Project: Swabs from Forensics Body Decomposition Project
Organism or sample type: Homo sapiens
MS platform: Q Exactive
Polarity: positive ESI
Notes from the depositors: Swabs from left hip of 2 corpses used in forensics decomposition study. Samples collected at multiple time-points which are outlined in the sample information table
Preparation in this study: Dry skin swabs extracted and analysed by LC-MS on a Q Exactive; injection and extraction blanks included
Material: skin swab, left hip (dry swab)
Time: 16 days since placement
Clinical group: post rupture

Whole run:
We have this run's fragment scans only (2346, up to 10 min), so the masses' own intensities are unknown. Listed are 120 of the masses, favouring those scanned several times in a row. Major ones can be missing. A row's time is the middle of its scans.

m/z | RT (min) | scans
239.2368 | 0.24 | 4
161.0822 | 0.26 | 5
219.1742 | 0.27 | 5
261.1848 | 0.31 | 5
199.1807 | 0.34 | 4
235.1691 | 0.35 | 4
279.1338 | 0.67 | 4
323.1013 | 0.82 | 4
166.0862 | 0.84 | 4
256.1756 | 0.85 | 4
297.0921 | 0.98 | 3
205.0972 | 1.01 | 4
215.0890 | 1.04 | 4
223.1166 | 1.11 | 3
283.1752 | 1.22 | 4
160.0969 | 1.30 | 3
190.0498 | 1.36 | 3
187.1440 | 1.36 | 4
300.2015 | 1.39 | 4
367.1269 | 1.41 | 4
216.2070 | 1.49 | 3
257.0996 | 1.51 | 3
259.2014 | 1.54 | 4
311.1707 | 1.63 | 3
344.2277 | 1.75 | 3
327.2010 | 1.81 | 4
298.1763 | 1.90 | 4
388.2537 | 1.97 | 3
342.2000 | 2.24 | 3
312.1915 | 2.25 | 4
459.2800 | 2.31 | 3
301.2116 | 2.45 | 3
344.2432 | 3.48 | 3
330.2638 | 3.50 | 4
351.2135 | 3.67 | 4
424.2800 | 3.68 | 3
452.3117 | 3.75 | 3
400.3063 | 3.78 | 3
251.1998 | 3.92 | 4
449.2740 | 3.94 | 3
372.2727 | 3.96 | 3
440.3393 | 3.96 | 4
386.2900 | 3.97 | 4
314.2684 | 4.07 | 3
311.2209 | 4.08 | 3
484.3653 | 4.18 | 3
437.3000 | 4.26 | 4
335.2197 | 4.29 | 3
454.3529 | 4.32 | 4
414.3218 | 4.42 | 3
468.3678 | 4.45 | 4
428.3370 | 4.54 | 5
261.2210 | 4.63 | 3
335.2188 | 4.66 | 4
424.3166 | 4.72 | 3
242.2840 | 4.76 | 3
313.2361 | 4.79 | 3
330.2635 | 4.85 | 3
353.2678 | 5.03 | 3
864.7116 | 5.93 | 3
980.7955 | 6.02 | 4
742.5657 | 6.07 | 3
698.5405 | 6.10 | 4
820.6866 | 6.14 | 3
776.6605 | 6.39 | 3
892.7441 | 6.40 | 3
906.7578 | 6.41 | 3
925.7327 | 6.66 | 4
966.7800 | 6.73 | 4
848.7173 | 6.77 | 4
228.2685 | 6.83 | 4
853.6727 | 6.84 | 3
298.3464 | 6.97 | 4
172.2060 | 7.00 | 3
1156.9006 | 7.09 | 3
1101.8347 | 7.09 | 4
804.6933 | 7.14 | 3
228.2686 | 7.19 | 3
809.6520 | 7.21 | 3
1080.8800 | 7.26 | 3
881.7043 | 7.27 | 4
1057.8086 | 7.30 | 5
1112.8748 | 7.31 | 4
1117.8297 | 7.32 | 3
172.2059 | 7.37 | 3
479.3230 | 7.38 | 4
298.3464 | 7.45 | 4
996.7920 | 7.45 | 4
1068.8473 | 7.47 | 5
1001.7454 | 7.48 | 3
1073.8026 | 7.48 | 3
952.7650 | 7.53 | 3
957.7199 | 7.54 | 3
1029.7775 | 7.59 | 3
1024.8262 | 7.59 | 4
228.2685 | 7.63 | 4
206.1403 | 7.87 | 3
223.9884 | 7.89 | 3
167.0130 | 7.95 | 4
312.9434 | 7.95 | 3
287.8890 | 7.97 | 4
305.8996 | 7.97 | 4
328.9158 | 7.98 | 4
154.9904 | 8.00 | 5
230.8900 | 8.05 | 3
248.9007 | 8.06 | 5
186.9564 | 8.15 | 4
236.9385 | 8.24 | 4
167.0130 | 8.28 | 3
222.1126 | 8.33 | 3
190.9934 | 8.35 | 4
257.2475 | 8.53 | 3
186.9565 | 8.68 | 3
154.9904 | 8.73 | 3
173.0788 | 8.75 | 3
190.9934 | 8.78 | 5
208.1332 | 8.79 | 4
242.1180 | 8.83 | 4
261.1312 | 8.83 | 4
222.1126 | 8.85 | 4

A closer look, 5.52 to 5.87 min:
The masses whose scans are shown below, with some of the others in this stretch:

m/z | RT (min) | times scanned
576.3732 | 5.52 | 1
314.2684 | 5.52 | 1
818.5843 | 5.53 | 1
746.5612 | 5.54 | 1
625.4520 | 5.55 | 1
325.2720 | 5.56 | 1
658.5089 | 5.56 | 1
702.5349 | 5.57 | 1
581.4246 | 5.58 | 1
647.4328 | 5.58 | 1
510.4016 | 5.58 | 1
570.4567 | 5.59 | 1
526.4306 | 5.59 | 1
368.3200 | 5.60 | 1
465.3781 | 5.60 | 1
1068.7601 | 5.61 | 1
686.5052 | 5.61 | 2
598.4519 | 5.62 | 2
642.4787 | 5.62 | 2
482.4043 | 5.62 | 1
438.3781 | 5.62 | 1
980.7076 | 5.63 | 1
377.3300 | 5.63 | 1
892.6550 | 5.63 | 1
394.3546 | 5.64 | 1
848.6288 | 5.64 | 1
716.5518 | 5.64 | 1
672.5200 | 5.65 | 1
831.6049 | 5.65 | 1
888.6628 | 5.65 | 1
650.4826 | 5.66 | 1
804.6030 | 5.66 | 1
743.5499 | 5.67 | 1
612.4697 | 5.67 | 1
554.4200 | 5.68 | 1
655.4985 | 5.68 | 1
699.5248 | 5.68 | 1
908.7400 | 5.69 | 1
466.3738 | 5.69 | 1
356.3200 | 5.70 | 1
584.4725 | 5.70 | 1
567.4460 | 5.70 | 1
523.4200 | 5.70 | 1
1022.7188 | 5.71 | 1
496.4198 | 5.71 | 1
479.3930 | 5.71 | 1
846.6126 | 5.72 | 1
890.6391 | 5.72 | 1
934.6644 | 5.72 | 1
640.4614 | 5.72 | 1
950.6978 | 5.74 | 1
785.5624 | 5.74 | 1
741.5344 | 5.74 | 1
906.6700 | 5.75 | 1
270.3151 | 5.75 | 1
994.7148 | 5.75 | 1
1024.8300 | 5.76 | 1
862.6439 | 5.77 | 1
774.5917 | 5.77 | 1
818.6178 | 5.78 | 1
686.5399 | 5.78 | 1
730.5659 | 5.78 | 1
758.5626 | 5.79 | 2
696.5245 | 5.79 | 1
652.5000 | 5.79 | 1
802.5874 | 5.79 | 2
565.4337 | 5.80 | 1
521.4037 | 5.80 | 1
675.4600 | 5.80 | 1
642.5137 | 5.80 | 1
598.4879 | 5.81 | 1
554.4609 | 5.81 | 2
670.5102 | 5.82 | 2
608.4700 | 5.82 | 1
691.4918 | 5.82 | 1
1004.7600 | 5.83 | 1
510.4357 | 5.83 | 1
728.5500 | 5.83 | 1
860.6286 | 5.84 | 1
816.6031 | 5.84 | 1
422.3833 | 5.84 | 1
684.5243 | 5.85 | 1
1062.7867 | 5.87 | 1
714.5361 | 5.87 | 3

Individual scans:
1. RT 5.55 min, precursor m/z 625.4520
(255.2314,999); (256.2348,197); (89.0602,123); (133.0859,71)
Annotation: [M+H]+ of C32H64O11; probably CCCCCCCCCCCCCC(=O)OCCOCCOCCOCCOCCOCCOCCOCCOCCO or a near isomer. Confidence 0.72.
Peak formulas, by exact mass: 89.0602: C4H9O2+ | 133.0859: C6H13O3+ | 255.2314: C16H31O2+

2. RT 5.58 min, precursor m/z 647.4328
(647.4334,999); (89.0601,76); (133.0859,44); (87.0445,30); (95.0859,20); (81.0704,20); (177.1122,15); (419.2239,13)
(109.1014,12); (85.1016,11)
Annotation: Elutes with scan 1, and the two masses fit one molecule, C32H64O11, as [M+H]+ there and [M+Na]+ here. [M+Na]+ of C32H64O11; a weak lead is CCCCCCCCCCCCCC(=O)OCCOCCOCCOCCOCCOCCOCCOCCOCCO or something close to it. Confidence 0.65. Likely class: Fatty Acyls. Another ion of the same compound would help confirm this.
Peak formulas, by exact mass: 81.0704: C6H9+ | 85.1016: C6H13+ | 87.0445: C4H7O2+ | 89.0601: C4H9O2+ | 95.0859: C7H11+ | 109.1014: C8H13+ | 133.0859: C6H13O3+ | 177.1122: C8H17O4+ | 419.2239: C18H36NaO9+ | 647.4334: C32H64NaO11+ (precursor)

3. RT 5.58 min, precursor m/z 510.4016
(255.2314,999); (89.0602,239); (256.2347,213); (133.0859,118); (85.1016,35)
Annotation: [M+NH4]+ of C26H52O8; a weak lead is CCCCCCCCCCCCCC(=O)OCCOCCOCCOCCOCCOCCO or something close to it. Confidence 0.65.
Peak formulas, by exact mass: 89.0602: C4H9O2+ | 133.0859: C6H13O3+ | 255.2314: C16H31O2+

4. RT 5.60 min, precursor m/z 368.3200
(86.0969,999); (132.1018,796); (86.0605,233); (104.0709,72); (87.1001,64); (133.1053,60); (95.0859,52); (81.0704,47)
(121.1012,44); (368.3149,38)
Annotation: Low-mass fragments fit 104.0709 C4H10NO2+, 95.0859 C7H11+, 86.0969 C5H12N+, 86.0605 C4H8NO+. Commonly read as 86.0969 (leucine or isoleucine immonium), though other structures fit.

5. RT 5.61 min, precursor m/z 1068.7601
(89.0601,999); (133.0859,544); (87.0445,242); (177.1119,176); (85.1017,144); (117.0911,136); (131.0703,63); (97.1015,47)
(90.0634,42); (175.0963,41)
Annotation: [M+NH4]+ of C52H106O20; a weak lead is CCCCCCCCCCCCCCOCCOCCOCCOCCOCCOCCOCCOCCOCCOCCOCCOCCOCCOCCOCCOCCOCCOCCOCCO or something close to it. Confidence 0.51.
Peak formulas, by exact mass: 85.1017: C6H13+ | 87.0445: C4H7O2+ | 89.0601: C4H9O2+ | 97.1015: C7H13+ | 117.0911: C6H13O2+ | 131.0703: C6H11O3+ | 133.0859: C6H13O3+ | 175.0963: C8H15O4+ | 177.1119: C8H17O4+
Structure candidates for C52H106O20 [M+NH4]+, most likely first: CCCCCCCCCCCCCCOCCOCCOCCOCCOCCOCCOCCOCCOCCOCCOCCOCCOCCOCCOCCOCCOCCOCCOCCO, p=0.34 | other, p=0.66

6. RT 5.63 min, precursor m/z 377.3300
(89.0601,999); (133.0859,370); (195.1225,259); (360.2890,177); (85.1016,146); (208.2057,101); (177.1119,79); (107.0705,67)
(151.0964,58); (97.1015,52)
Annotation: Low-mass fragments fit 107.0705 C4H11O3+, 97.1015 C7H13+, 89.0601 C4H9O2+, 85.1016 C6H13+. Commonly read as 89.0601 (polyethylene glycol unit), though other structures fit.

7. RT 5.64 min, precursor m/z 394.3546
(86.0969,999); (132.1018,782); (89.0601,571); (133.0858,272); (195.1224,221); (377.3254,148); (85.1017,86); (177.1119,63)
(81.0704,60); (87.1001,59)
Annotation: Ion formula probably C21H48NO5+. Confidence 0.60.
Peak formulas, by exact mass: 81.0704: C6H9+ | 85.1017: C6H13+ | 195.1224: C8H19O5+ | 377.3254: C21H45O5+

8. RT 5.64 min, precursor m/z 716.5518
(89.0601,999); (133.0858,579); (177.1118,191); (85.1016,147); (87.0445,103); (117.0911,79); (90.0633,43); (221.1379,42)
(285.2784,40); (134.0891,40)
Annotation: Ion C36H78NO12+, likely [M+NH4]+ of C36H74O12; structure open. Confidence 0.75.
Peak formulas, by exact mass: 85.1016: C6H13+ | 87.0445: C4H7O2+ | 89.0601: C4H9O2+ | 117.0911: C6H13O2+ | 133.0858: C6H13O3+ | 177.1118: C8H17O4+ | 221.1379: C10H21O5+ | 285.2784: C18H37O2+
Structure candidates for C36H74O12 [M+NH4]+, most likely first: CCCCCCCCCCCCCCOCCOCCOCCOCCOCCOCCOCCOCCOCCOCCOCCO, p=0.46 | other, p=0.54

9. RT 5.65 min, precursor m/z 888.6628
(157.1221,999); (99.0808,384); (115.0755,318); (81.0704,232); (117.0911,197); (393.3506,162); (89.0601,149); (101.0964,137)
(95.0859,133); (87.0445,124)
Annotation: Low-mass fragments fit 101.0964 C6H13O+, 99.0808 C6H11O+, 95.0859 C7H11+, 89.0601 C4H9O2+, 87.0445 C4H7O2+, 81.0704 C6H9+.

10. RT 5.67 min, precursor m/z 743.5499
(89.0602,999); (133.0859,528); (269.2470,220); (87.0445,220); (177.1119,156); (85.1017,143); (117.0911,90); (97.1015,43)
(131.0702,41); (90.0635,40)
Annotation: [M+H]+ of C38H78O13; a weak lead is CCCCCCCCCCCCCCOCCOCCOCCOCCOCCOCCOCCOCCOCCOCCOCCOCCO or something close to it. Confidence 0.51.
Peak formulas, by exact mass: 85.1017: C6H13+ | 87.0445: C4H7O2+ | 89.0602: C4H9O2+ | 97.1015: C7H13+ | 117.0911: C6H13O2+ | 131.0702: C6H11O3+ | 133.0859: C6H13O3+ | 177.1119: C8H17O4+ | 269.2470: C17H33O2+
Structure candidates for C38H78O13 [M+H]+, most likely first: CCCCCCCCCCCCCCOCCOCCOCCOCCOCCOCCOCCOCCOCCOCCOCCOCCO, p=0.41 | other, p=0.59

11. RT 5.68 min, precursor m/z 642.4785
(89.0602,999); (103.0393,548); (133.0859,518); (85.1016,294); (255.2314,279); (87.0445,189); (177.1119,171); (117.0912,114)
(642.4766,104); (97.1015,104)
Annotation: Elutes with scan 1, and the two masses fit one molecule, C32H64O11, as [M+H]+ there and [M+NH4]+ here. From this scan alone: [M+NH4]+ of C32H64O11; a weak lead is CCCCCCCCCCCCCCOCCOCCOCCOCCOCCOCCOCCOCCOCC(=O)O or something close to it. Confidence 0.59.
Peak formulas, by exact mass: 85.1016: C6H13+ | 87.0445: C4H7O2+ | 89.0602: C4H9O2+ | 97.1015: C7H13+ | 103.0393: C4H7O3+ | 117.0912: C6H13O2+ | 133.0859: C6H13O3+ | 177.1119: C8H17O4+ | 255.2314: C16H31O2+ | 642.4766: C32H68NO11+ (precursor)

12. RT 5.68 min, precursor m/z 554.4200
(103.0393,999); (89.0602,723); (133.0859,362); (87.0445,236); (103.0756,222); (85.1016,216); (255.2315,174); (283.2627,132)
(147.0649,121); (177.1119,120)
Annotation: Low-mass fragments fit 103.0756 C5H11O2+, 103.0393 C4H7O3+, 89.0602 C4H9O2+, 87.0445 C4H7O2+, 85.1016 C6H13+. Commonly read as 89.0602 (polyethylene glycol unit), though other structures fit.

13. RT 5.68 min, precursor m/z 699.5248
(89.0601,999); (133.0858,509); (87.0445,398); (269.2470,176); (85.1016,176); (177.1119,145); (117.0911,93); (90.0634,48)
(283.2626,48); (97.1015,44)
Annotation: Elutes with scan 8, and the two masses fit one molecule, C36H74O12, as [M+NH4]+ there and [M+H]+ here. So this ion is probably C36H75O12+.
Peak formulas, by exact mass: 85.1016: C6H13+ | 87.0445: C4H7O2+ | 89.0601: C4H9O2+ | 97.1015: C7H13+ | 117.0911: C6H13O2+ | 133.0858: C6H13O3+ | 177.1119: C8H17O4+ | 269.2470: C17H33O2+ | 283.2626: C18H35O2+

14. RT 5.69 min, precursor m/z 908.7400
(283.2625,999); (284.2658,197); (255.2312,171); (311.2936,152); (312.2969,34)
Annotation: Ion C50H102NO12+, likely [M+NH4]+ of C50H98O12; structure open. Confidence 0.83.
Peak formulas, by exact mass: 255.2312: C16H31O2+ | 283.2625: C18H35O2+ | 311.2936: C20H39O2+
Structure candidates for C50H98O12 [M+NH4]+, most likely first: CCCCCCCCCCCCCCCC(=O)OCCOCCOCCOCCOCCOCCOCCOCCOCCOC(=O)CCCCCCCCCCCCCCC, p=0.30 | other, p=0.70

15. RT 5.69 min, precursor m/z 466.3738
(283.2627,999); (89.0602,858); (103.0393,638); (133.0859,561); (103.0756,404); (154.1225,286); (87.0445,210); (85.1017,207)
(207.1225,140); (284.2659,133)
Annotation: Ion formula probably C24H52NO7+. Confidence 0.52.
Peak formulas, by exact mass: 85.1017: C6H13+ | 87.0445: C4H7O2+ | 103.0393: C4H7O3+ | 103.0756: C5H11O2+ | 154.1225: C9H16NO+ | 207.1225: C9H19O5+

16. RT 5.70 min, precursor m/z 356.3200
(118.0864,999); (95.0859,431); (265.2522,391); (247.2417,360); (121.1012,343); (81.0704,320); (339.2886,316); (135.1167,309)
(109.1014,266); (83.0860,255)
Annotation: Low-mass fragments fit 135.1167 C10H15+, 121.1012 C9H13+, 118.0864 C5H12NO2+, 109.1014 C8H13+, 95.0859 C7H11+, 83.0860 C6H11+, 81.0704 C6H9+.

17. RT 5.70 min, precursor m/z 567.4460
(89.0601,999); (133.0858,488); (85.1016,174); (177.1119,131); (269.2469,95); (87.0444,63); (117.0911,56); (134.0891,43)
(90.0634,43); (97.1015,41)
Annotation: [M+H]+ of C30H62O9; a weak lead is CCCCCCCCCCCCCCOCCOCCOCCOCCOCCOCCOCCOCCO or something close to it. Confidence 0.50. Likely class: Organooxygen compounds.
Peak formulas, by exact mass: 85.1016: C6H13+ | 87.0444: C4H7O2+ | 89.0601: C4H9O2+ | 97.1015: C7H13+ | 117.0911: C6H13O2+ | 133.0858: C6H13O3+ | 177.1119: C8H17O4+ | 269.2469: C17H33O2+

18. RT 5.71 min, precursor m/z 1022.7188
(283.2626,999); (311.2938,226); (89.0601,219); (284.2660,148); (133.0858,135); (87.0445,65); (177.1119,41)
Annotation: Ion C50H104NO19+, likely [M+NH4]+ of C50H100O19; structure open. Confidence 0.89.
Peak formulas, by exact mass: 87.0445: C4H7O2+ | 89.0601: C4H9O2+ | 133.0858: C6H13O3+ | 177.1119: C8H17O4+ | 283.2626: C18H35O2+ | 311.2938: C20H39O2+
Structure candidates for C50H100O19 [M+NH4]+, most likely first: CCCCCCCCCCCCCCCC(=O)OCCOCCOCCOCCOCCOCCOCCOCCOCCOCCOCCOCCOCCOCCOCCOCCOCCO (in silico), p=0.18 | other, p=0.82

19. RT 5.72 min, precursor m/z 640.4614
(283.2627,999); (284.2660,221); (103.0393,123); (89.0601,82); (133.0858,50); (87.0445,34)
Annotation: [M+NH4]+ of C32H62O11; a weak lead is CCCCCCCCCCCCCCCC(=O)OCCOCCOCCOCCOCCOCCOCCOCC(=O)O or something close to it. Confidence 0.68. Likely class: Carboxylic acids and derivatives.
Peak formulas, by exact mass: 89.0601: C4H9O2+ | 103.0393: C4H7O3+ | 133.0858: C6H13O3+ | 283.2627: C18H35O2+

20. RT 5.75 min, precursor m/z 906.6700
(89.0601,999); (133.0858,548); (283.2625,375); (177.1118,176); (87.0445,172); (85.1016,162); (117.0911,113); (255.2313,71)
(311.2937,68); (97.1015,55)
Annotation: Ion C45H96NO16+, likely [M+NH4]+ of C45H92O16; structure open. Confidence 0.92.
Peak formulas, by exact mass: 85.1016: C6H13+ | 87.0445: C4H7O2+ | 89.0601: C4H9O2+ | 97.1015: C7H13+ | 117.0911: C6H13O2+ | 133.0858: C6H13O3+ | 177.1118: C8H17O4+ | 255.2313: C16H31O2+ | 283.2625: C18H35O2+ | 311.2937: C20H39O2+
Structure candidates for C45H92O16 [M+NH4]+, most likely first: CCCCCCCCCCCCCCCOCCOCCOCCOCCOCCOCCOCCOCCOCCOCCOCCOCCOCCOCCOCCO, p=0.22 | other, p=0.78

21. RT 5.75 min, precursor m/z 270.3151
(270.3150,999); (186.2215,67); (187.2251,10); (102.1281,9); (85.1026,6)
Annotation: Ion formula C18H40N+; adduct and structure open. Confidence 1.00.
Peak formulas, by exact mass: 102.1281: C6H16N+ | 186.2215: C12H28N+ | 270.3150: C18H40N+ (precursor)

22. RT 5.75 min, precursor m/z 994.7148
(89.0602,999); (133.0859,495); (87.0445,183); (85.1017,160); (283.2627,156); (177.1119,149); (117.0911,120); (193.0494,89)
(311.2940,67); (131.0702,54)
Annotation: Low-mass fragments fit 89.0602 C4H9O2+, 87.0445 C4H7O2+, 85.1017 C6H13+. Commonly read as 89.0602 (polyethylene glycol unit), though other structures fit.

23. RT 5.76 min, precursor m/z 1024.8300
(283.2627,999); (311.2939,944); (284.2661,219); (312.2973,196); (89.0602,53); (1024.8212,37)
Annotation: Ion formula probably C56H114NO14+. Confidence 0.61.
Peak formulas, by exact mass: 283.2627: C18H35O2+ | 311.2939: C20H39O2+ | 1024.8212: C56H114NO14+ (precursor)
Structure candidates for C56H110O14 [M+NH4]+, most likely first: CCCCCCCCCCCCCCCCCC(=O)OCCOCCOCCOCCOCCOCCOCCOCCOCCOCCOCCOC(=O)CCCCCCCCCCCCCCC, p=0.39 | other, p=0.61

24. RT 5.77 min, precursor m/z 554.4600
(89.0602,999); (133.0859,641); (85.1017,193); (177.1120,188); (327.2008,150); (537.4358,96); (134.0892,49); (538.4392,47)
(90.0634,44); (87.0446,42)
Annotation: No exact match. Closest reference: Polidocanol, CCCCCCCCCCCCOCCOCCOCCOCCOCCOCCOCCOCCOCCO ([M+NH4]+ 600.4681), shifted by -46.0055 (-CH2O2). So [M+NH4]+ of C29H60O8. The scaffold is a hypothesis.
Peak formulas, by exact mass: 85.1017: C6H13+ | 87.0446: C4H7O2+ | 327.2008: C14H31O8+ | 537.4358: C29H61O8+

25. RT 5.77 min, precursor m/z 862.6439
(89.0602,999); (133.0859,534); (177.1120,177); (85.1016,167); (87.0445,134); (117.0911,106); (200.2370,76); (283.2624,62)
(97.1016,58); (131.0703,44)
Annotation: Ion C43H92NO15+, likely [M+NH4]+ of C43H88O15; structure open. Confidence 0.96.
Peak formulas, by exact mass: 85.1016: C6H13+ | 87.0445: C4H7O2+ | 89.0602: C4H9O2+ | 97.1016: C7H13+ | 117.0911: C6H13O2+ | 131.0703: C6H11O3+ | 133.0859: C6H13O3+ | 177.1120: C8H17O4+ | 200.2370: C13H30N+ | 283.2624: C18H35O2+

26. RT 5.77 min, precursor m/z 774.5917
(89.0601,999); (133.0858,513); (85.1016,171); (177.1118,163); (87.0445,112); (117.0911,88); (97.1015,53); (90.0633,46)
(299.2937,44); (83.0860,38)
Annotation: Ion C39H84NO13+, likely [M+NH4]+ of C39H80O13; structure open. Confidence 0.99. Likely class: Organooxygen compounds.
Peak formulas, by exact mass: 85.1016: C6H13+ | 87.0445: C4H7O2+ | 89.0601: C4H9O2+ | 97.1015: C7H13+ | 117.0911: C6H13O2+ | 133.0858: C6H13O3+ | 177.1118: C8H17O4+ | 299.2937: C19H39O2+
Structure candidates for C39H80O13 [M+NH4]+, most likely first: CCCCCCCCCCCCCCCOCCOCCOCCOCCOCCOCCOCCOCCOCCOCCOCCOCCO, p=0.49 | other, p=0.51

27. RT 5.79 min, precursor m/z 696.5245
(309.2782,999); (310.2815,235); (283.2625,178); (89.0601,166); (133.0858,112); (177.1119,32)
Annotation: [M+NH4]+ of C36H70O11; a weak lead is CCCCCCCCC=CCCCCCCCC(=O)OCCOCCOCCOCCOCCOCCOCCOCCOCCO or something close to it. Confidence 0.64. Likely class: Fatty Acyls.
Peak formulas, by exact mass: 89.0601: C4H9O2+ | 133.0858: C6H13O3+ | 283.2625: C18H35O2+ | 309.2782: C20H37O2+

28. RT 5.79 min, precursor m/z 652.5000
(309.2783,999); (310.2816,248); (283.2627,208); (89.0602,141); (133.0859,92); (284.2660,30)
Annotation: [M+NH4]+ of C34H66O10; a weak lead is CCCCCCCCC=CCCCCCCCC(=O)OCCOCCOCCOCCOCCOCCOCCOCCO or something close to it. Confidence 0.58.
Peak formulas, by exact mass: 283.2627: C18H35O2+ | 309.2783: C20H37O2+

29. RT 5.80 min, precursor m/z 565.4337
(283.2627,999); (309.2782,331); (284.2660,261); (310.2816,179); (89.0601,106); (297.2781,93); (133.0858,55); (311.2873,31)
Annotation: Ion C30H61O9+, likely [M+H]+ of C30H60O9; structure open. Confidence 0.77.
Peak formulas, by exact mass: 89.0601: C4H9O2+ | 133.0858: C6H13O3+ | 283.2627: C18H35O2+ | 297.2781: C19H37O2+ | 309.2782: C20H37O2+
Structure candidates for C30H60O9 [M+H]+, most likely first: CCCCCCCCCCCCCCCC(=O)OCCOCCOCCOCCOCCOCCOCCO, p=0.48 | other, p=0.52

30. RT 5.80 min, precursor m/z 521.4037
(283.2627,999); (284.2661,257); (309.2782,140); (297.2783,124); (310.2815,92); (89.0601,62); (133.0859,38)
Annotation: [M+H]+ of C28H56O8; a weak lead is CCCCCCCCCCCCCCCC(=O)OCCOCCOCCOCCOCCOCCO or something close to it. Confidence 0.50.
Peak formulas, by exact mass: 283.2627: C18H35O2+ | 297.2783: C19H37O2+

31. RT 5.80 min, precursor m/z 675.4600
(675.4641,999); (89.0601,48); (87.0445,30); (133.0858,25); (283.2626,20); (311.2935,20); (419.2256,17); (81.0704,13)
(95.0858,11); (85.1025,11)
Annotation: Ion formula probably C34H68NaO11+. Another ion of the same compound would help confirm this. Confidence 0.52.
Peak formulas, by exact mass: 81.0704: C6H9+ | 87.0445: C4H7O2+ | 89.0601: C4H9O2+ | 95.0858: C7H11+ | 133.0858: C6H13O3+ | 283.2626: C18H35O2+ | 311.2935: C20H39O2+ | 419.2256: C18H36NaO9+ | 675.4641: C34H68NaO11+ (precursor)

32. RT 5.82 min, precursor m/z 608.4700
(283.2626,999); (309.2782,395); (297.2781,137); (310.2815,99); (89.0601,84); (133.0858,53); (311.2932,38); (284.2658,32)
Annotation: Ion C32H66NO9+, likely [M+NH4]+ of C32H62O9; structure open. Confidence 0.95.
Peak formulas, by exact mass: 283.2626: C18H35O2+ | 297.2781: C19H37O2+ | 309.2782: C20H37O2+
Structure candidates for C32H62O9 [M+NH4]+, most likely first: CCCCCCCCC=CCCCCCCCC(=O)OCCOCCOCCOCCOCCOCCOCCO (in silico), p=0.19 | other, p=0.81

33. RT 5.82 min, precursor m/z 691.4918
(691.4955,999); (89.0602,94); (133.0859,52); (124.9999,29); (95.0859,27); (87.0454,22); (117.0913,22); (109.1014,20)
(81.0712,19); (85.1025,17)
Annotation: Ion formula probably C35H72NaO11+. Another ion of the same compound would help confirm this. Confidence 0.51.
Peak formulas, by exact mass: 89.0602: C4H9O2+ | 95.0859: C7H11+ | 109.1014: C8H13+ | 117.0913: C6H13O2+ | 133.0859: C6H13O3+ | 691.4955: C35H72NaO11+ (precursor)

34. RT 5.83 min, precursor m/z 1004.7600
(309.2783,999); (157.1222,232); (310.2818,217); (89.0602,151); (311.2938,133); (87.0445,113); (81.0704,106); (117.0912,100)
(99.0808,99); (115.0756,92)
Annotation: Low-mass fragments fit 99.0808 C6H11O+, 89.0602 C4H9O2+, 87.0445 C4H7O2+, 81.0704 C6H9+. Commonly read as 89.0602 (polyethylene glycol unit), though other structures fit.

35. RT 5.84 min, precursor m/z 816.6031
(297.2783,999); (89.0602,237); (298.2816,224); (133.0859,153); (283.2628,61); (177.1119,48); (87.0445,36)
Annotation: Ion C41H86NO14+, likely [M+NH4]+ of C41H82O14; structure open. Confidence 0.91.
Peak formulas, by exact mass: 89.0602: C4H9O2+ | 133.0859: C6H13O3+ | 177.1119: C8H17O4+ | 283.2628: C18H35O2+ | 297.2783: C19H37O2+
Structure candidates for C41H82O14 [M+NH4]+, most likely first: CCCCCCCCCCCCCCCCC(=O)OCCOCCOCCOCCOCCOCCOCCOCCOCCOCCOCCOCCO (in silico), p=0.19 | other, p=0.81

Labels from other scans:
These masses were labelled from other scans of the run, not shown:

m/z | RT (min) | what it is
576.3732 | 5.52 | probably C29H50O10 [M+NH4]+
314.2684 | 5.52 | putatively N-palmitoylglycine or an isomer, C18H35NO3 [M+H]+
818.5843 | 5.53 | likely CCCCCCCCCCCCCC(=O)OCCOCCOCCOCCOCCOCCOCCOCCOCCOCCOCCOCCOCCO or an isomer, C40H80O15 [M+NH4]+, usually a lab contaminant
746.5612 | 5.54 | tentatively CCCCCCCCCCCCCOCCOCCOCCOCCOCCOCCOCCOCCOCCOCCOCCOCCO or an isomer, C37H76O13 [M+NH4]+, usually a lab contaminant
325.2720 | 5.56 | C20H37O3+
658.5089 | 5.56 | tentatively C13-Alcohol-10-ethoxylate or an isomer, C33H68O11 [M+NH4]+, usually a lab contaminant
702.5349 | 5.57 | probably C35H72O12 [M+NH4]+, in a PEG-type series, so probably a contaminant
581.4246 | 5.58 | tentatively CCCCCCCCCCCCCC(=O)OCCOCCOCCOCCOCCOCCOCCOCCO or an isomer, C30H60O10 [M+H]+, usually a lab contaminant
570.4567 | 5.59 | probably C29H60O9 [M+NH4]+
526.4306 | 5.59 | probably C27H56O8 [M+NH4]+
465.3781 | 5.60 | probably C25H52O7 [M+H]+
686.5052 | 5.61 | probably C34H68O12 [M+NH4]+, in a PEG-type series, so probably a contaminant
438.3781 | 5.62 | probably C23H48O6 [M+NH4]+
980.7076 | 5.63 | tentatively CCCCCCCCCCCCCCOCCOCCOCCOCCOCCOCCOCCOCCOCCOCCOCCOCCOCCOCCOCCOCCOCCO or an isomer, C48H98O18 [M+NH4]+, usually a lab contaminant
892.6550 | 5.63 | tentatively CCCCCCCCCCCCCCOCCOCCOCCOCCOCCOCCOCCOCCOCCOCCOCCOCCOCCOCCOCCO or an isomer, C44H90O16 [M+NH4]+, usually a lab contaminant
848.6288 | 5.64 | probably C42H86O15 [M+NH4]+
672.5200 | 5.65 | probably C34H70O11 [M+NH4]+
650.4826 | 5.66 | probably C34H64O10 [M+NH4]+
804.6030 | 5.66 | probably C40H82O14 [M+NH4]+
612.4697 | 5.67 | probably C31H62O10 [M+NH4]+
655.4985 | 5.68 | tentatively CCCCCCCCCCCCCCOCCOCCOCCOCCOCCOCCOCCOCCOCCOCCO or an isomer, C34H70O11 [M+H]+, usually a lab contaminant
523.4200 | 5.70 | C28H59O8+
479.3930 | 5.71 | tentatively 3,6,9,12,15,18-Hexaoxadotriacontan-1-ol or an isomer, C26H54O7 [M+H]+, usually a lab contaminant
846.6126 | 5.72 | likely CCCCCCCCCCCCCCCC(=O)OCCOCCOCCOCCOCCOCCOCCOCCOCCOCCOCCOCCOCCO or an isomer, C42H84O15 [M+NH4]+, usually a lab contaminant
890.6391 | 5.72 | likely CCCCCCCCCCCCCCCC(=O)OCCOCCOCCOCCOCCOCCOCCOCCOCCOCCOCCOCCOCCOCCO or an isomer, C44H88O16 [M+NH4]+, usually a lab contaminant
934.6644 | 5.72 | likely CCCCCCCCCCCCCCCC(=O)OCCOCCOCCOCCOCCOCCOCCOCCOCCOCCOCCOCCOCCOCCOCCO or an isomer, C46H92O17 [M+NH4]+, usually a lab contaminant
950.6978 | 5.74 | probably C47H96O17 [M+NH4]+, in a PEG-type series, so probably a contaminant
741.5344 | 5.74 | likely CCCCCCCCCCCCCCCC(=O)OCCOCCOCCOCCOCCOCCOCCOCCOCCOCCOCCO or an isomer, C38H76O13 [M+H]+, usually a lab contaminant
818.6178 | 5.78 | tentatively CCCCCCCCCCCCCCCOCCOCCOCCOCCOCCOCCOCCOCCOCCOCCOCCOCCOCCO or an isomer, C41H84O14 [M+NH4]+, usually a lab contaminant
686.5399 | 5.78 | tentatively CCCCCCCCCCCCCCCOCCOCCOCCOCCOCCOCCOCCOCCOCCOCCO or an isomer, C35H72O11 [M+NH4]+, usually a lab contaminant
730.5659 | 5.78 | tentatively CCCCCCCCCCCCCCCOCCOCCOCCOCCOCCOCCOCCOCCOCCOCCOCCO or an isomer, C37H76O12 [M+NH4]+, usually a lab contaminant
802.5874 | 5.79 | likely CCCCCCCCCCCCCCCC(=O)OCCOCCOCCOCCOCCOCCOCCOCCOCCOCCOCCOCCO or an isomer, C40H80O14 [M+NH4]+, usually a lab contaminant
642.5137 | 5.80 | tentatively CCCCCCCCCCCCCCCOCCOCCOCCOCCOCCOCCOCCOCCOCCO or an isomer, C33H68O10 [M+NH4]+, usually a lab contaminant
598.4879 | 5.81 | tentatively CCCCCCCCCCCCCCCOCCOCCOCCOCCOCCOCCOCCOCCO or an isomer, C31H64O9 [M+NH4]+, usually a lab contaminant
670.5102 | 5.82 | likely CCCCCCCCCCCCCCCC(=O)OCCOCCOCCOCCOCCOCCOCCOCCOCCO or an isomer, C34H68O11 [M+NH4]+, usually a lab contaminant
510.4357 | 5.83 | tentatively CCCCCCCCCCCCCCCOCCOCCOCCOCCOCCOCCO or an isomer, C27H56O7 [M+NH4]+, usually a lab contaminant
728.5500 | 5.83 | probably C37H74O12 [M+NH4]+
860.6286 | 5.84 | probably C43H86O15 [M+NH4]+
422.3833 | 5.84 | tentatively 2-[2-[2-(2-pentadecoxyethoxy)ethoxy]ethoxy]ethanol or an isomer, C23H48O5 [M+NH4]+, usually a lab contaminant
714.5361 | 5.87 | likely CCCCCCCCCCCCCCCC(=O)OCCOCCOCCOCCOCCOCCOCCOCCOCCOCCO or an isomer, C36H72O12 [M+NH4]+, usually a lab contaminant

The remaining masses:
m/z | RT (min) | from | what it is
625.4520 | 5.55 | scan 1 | likely CCCCCCCCCCCCCC(=O)OCCOCCOCCOCCOCCOCCOCCOCCOCCO or an isomer, C32H64O11 [M+H]+, usually a lab contaminant
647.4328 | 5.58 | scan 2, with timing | probably [M+Na]+ of the molecule that gives 625.4520 (C32H64O11), usually a lab contaminant
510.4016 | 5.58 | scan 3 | tentatively CCCCCCCCCCCCCC(=O)OCCOCCOCCOCCOCCOCCO or an isomer, C26H52O8 [M+NH4]+, usually a lab contaminant
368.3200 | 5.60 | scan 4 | unlabelled
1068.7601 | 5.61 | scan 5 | tentatively CCCCCCCCCCCCCCOCCOCCOCCOCCOCCOCCOCCOCCOCCOCCOCCOCCOCCOCCOCCOCCOCCOCCOCCO or an isomer, C52H106O20 [M+NH4]+, usually a lab contaminant
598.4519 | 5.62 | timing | probably [M+NH4]+ of the molecule that gives 581.4246 (tentatively CCCCCCCCCCCCCC(=O)OCCOCCOCCOCCOCCOCCOCCOCCO or an isomer), usually a lab contaminant
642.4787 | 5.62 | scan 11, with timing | tentatively CCCCCCCCCCCCCCOCCOCCOCCOCCOCCOCCOCCOCCOCC(=O)O or an isomer, C32H64O11 [M+NH4]+, usually a lab contaminant, though it may just be [M+NH4]+ of the molecule that gives 625.4520 (C32H64O11), usually a lab contaminant
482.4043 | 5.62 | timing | probably [M+NH4]+ of the molecule that gives 465.3781 (C25H52O7)
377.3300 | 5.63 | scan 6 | unlabelled
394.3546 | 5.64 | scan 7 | tentatively C21H48NO5+
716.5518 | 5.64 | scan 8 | probably C36H74O12 [M+NH4]+
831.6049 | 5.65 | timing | probably [M+H]+ of the molecule that gives 848.6288 (C42H86O15)
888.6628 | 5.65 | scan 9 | unlabelled
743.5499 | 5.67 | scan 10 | tentatively CCCCCCCCCCCCCCOCCOCCOCCOCCOCCOCCOCCOCCOCCOCCOCCOCCO or an isomer, C38H78O13 [M+H]+, usually a lab contaminant
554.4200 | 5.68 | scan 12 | unlabelled
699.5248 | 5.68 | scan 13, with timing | probably [M+H]+ of the molecule that gives 716.5518 (C36H74O12)
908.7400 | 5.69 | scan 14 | probably C50H98O12 [M+NH4]+
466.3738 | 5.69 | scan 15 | tentatively C24H52NO7+, in a PEG-type series, so probably a contaminant
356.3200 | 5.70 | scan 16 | unlabelled
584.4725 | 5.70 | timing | probably [M+NH4]+ of the molecule that gives 567.4460 (tentatively CCCCCCCCCCCCCCOCCOCCOCCOCCOCCOCCOCCOCCO or an isomer), usually a lab contaminant
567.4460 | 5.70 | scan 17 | tentatively CCCCCCCCCCCCCCOCCOCCOCCOCCOCCOCCOCCOCCO or an isomer, C30H62O9 [M+H]+, usually a lab contaminant
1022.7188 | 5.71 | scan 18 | probably C50H100O19 [M+NH4]+
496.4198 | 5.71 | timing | probably [M+NH4]+ of the molecule that gives 479.3930 (tentatively 3,6,9,12,15,18-Hexaoxadotriacontan-1-ol or an isomer), usually a lab contaminant
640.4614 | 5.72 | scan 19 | tentatively CCCCCCCCCCCCCCCC(=O)OCCOCCOCCOCCOCCOCCOCCOCC(=O)O or an isomer, C32H62O11 [M+NH4]+, usually a lab contaminant
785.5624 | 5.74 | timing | probably [M+H]+ of the molecule that gives 802.5874 (C40H80O14), usually a lab contaminant
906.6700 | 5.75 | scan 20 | probably C45H92O16 [M+NH4]+, in a PEG-type series, so probably a contaminant
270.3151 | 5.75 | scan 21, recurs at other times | C18H40N+ (perhaps background, or a peak's tail)
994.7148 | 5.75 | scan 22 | unlabelled
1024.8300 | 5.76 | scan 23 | tentatively C56H114NO14+
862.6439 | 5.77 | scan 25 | probably C43H88O15 [M+NH4]+, in a PEG-type series, so probably a contaminant
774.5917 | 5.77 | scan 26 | probably C39H80O13 [M+NH4]+, in a PEG-type series, so probably a contaminant
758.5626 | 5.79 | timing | probably [M+NH4]+ of the molecule that gives 741.5344 (C38H76O13), usually a lab contaminant
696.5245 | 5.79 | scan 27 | tentatively CCCCCCCCC=CCCCCCCCC(=O)OCCOCCOCCOCCOCCOCCOCCOCCOCCO or an isomer, C36H70O11 [M+NH4]+, usually a lab contaminant
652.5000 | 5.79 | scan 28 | tentatively CCCCCCCCC=CCCCCCCCC(=O)OCCOCCOCCOCCOCCOCCOCCOCCO or an isomer, C34H66O10 [M+NH4]+, usually a lab contaminant
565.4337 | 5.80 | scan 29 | probably C30H60O9 [M+H]+
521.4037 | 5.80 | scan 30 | tentatively CCCCCCCCCCCCCCCC(=O)OCCOCCOCCOCCOCCOCCO or an isomer, C28H56O8 [M+H]+, usually a lab contaminant
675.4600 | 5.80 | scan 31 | tentatively C34H68NaO11+
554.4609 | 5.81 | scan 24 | probably C29H60O8 [M+NH4]+, in a PEG-type series, so probably a contaminant
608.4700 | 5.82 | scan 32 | probably C32H62O9 [M+NH4]+
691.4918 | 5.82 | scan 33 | tentatively C35H72NaO11+
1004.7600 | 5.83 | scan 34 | unlabelled
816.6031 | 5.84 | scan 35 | probably C41H82O14 [M+NH4]+
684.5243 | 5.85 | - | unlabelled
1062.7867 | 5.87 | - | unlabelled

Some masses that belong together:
- At 5.55 min, 2 masses probably come from one molecule, likely CCCCCCCCCCCCCC(=O)OCCOCCOCCOCCOCCOCCOCCOCCOCCO or an isomer (C32H64O11), usually a lab contaminant: 625.4520 [M+H]+ and 647.4328 [M+Na]+.
- At 5.58 min, 2 masses probably come from one molecule, tentatively CCCCCCCCCCCCCC(=O)OCCOCCOCCOCCOCCOCCOCCOCCO or an isomer (C30H60O10), usually a lab contaminant: 581.4246 [M+H]+ and 598.4519 [M+NH4]+.
- At 5.60 min, 2 masses probably come from one molecule, C25H52O7: 465.3781 [M+H]+ and 482.4043 [M+NH4]+.
- At 5.64 min, 2 masses probably come from one molecule, C42H86O15: 848.6288 [M+NH4]+ and 831.6049 [M+H]+.
- At 5.64 min, 2 masses probably come from one molecule, C36H74O12: 716.5518 [M+NH4]+ and 699.5248 [M+H]+.
- At 5.70 min, 2 masses probably come from one molecule, tentatively CCCCCCCCCCCCCCOCCOCCOCCOCCOCCOCCOCCOCCO or an isomer (C30H62O9), usually a lab contaminant: 567.4460 [M+H]+ and 584.4725 [M+NH4]+.
- At 5.71 min, 2 masses probably come from one molecule, tentatively 3,6,9,12,15,18-Hexaoxadotriacontan-1-ol or an isomer (C26H54O7), usually a lab contaminant: 479.3930 [M+H]+ and 496.4198 [M+NH4]+.
- At 5.74 min, 2 masses probably come from one molecule, likely CCCCCCCCCCCCCCCC(=O)OCCOCCOCCOCCOCCOCCOCCOCCOCCOCCOCCO or an isomer (C38H76O13), usually a lab contaminant: 741.5344 [M+H]+ and 758.5626 [M+NH4]+.
- At 5.79 min, 2 masses probably come from one molecule, likely CCCCCCCCCCCCCCCC(=O)OCCOCCOCCOCCOCCOCCOCCOCCOCCOCCOCCOCCO or an isomer (C40H80O14), usually a lab contaminant: 802.5874 [M+NH4]+ and 785.5624 [M+H]+.